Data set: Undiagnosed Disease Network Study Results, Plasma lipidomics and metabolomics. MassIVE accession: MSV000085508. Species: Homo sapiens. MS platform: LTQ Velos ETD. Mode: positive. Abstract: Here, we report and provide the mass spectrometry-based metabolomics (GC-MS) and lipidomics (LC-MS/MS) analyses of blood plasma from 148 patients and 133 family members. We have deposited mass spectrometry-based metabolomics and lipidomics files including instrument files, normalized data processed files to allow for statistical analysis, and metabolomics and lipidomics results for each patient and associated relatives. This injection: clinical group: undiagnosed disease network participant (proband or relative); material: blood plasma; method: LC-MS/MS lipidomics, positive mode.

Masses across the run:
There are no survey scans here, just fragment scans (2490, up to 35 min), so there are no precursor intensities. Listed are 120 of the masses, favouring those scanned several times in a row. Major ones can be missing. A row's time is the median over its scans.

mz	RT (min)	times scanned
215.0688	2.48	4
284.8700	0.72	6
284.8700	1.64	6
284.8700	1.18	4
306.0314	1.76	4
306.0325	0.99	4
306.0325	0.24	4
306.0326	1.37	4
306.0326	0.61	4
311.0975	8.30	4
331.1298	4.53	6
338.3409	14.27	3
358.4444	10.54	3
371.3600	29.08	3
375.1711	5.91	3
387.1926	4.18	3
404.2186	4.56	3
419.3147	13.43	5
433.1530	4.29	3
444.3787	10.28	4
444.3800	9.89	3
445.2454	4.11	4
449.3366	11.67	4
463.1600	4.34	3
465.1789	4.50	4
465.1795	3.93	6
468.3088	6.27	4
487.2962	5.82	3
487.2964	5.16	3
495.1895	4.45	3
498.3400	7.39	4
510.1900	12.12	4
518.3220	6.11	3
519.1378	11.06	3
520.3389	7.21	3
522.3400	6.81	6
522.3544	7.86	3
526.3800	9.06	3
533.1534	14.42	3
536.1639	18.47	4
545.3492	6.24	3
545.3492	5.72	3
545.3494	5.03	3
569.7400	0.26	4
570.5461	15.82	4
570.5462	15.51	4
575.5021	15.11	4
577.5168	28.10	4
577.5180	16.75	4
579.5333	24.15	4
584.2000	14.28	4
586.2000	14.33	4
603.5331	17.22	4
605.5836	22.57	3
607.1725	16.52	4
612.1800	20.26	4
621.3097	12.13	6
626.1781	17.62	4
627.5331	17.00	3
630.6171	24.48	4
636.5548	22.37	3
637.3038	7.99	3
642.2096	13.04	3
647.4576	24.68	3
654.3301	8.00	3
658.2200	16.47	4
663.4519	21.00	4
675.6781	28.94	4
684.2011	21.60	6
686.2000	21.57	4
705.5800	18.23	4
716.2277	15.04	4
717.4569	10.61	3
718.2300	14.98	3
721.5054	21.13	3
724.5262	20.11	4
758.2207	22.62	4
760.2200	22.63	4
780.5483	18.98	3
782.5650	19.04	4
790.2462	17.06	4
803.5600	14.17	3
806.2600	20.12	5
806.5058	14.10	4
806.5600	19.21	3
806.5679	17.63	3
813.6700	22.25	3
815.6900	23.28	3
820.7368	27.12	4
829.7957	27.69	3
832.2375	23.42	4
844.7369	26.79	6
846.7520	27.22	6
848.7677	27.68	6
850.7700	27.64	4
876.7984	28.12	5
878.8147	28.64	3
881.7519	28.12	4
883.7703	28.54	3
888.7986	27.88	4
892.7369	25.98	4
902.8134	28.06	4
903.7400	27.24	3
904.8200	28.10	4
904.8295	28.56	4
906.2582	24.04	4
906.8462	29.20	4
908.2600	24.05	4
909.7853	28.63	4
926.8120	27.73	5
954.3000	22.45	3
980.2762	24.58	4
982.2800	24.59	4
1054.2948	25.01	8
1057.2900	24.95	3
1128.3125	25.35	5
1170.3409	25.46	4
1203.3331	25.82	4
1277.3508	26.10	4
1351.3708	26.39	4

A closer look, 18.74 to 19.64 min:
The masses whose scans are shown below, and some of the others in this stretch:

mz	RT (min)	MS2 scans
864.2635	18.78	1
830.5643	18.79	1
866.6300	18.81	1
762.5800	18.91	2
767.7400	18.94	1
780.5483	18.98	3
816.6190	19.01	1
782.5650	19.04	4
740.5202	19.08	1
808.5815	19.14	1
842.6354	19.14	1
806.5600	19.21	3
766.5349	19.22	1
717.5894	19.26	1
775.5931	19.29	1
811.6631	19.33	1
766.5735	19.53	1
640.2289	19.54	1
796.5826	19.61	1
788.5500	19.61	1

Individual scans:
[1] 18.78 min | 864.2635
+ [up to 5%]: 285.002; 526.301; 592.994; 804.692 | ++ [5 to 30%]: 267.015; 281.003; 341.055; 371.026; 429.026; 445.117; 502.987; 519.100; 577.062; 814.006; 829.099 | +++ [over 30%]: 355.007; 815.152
Reads as siloxane background ion. This scan alone may not settle the call.

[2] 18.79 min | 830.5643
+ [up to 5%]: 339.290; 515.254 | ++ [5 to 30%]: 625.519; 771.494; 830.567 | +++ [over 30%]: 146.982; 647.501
Likely formula C46H82NO8P ([M+Na]+, ion C46H82NNaO8P+).
Fragment ions:
  146.982 C2H5NaO4P+
  625.519 C41H69O4+
  771.494 C43H73NaO8P+
  830.567 C46H82NNaO8P+ (precursor)

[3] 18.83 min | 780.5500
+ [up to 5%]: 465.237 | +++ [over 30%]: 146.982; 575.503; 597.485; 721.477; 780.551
Likely formula C42H80NO8P ([M+Na]+, ion C42H80NNaO8P+). Likely class: Glycerophospholipids.
Fragment ions:
  146.982 C2H5NaO4P+
  575.503 C37H67O4+
  721.477 C39H71NaO8P+
  780.551 C42H80NNaO8P+ (precursor)

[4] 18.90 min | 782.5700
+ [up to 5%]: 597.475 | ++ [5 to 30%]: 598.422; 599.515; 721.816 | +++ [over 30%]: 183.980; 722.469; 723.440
Ion formula probably C44H81NO8P+. This scan alone may not settle the call. Some main peaks are unassigned, so the spectrum may be mixed.

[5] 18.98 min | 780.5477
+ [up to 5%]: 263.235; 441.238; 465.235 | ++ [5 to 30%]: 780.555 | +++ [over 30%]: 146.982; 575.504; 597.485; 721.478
Likely formula C42H80NO8P ([M+Na]+, ion C42H80NNaO8P+). Likely class: Glycerophospholipids.
Fragment ions:
  146.982 C2H5NaO4P+
  575.504 C37H67O4+
  721.478 C39H71NaO8P+
  780.555 C42H80NNaO8P+ (precursor)

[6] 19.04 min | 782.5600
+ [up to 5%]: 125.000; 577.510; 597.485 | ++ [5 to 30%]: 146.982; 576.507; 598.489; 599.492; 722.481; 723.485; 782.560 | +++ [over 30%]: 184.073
Ion formula probably C42H82NNaO8P+.
Fragment ions:
  146.982 C2H5NaO4P+
  782.560 C42H82NNaO8P+ (precursor)

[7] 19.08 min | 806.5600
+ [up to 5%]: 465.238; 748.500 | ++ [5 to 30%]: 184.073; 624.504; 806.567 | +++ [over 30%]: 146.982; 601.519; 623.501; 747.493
Ion formula probably C44H82NNaO8P+. Likely class: Glycerophospholipids.
Fragment ions:
  146.982 C2H5NaO4P+
  601.519 C39H69O4+
  747.493 C41H73NaO8P+
  806.567 C44H82NNaO8P+ (precursor)

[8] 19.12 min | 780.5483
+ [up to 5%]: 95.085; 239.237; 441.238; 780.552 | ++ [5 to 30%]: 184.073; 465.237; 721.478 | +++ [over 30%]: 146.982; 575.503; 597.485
Likely formula C42H80NO8P ([M+Na]+, ion C42H80NNaO8P+).
Fragment ions:
  146.982 C2H5NaO4P+
  465.237 C23H39NaO6P+
  575.503 C37H67O4+
  721.478 C39H71NaO8P+
  780.552 C42H80NNaO8P+ (precursor)

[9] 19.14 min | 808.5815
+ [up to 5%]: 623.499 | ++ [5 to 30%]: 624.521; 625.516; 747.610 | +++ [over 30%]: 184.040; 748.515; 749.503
The ion is C46H83NO8P+. This scan alone may not settle the call.

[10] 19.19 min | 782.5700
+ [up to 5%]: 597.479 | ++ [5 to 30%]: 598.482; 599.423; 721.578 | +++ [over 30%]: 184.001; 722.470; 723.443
Ion formula probably C44H81NO8P+. This scan alone may not settle the call. Some main peaks are unassigned, so the spectrum may be mixed.

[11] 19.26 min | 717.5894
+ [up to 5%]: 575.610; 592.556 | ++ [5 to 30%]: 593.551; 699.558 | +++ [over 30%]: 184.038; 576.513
Ion formula probably C40H82N2O6P+. This scan alone may not settle the call.

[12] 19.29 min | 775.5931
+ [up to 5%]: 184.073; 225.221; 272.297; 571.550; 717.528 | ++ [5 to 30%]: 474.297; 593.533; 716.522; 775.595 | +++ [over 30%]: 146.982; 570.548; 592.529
Ion formula probably C42H84N2O8P+. This scan alone may not settle the call.
Fragment ions:
  474.297 C24H45NO6P+
  592.529 C37H70NO4+
  716.522 C39H75NO8P+
  775.595 C42H84N2O8P+ (precursor)

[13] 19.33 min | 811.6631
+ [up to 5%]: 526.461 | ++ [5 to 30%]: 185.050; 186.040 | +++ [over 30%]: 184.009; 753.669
Ion formula probably C47H92N2O6P+. This scan alone may not settle the call.

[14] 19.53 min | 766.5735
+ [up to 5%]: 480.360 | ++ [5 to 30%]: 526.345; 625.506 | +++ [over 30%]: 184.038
Ion formula probably C44H81NO7P+. This scan alone may not settle the call.
Fragment ions:
  184.038 C11H6NO2+

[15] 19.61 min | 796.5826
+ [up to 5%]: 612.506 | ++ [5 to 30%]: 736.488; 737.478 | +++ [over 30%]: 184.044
Ion formula probably C45H83NO8P+. Likely class: Glycerophospholipids.

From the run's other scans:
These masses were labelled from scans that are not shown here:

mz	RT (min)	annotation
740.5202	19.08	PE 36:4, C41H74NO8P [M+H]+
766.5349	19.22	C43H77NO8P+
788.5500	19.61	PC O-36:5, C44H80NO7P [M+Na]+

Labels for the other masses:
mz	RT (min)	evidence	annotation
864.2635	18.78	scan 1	probably a siloxane background ion
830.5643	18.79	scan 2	probably C46H82NO8P [M+Na]+
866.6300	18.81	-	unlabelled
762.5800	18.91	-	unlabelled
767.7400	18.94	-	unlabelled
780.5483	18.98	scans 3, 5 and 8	probably C42H80NO8P [M+Na]+
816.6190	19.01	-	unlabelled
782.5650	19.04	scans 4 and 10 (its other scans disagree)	tentatively C44H81NO8P+ (the spectrum may be mixed)
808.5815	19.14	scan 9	probably C46H83NO8P+
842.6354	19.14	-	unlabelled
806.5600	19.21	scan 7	tentatively C44H82NNaO8P+
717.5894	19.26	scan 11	tentatively C40H82N2O6P+
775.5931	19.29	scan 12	tentatively C42H84N2O8P+
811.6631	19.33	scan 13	tentatively C47H92N2O6P+
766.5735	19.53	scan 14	tentatively C44H81NO7P+
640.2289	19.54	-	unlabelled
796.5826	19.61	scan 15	tentatively C45H83NO8P+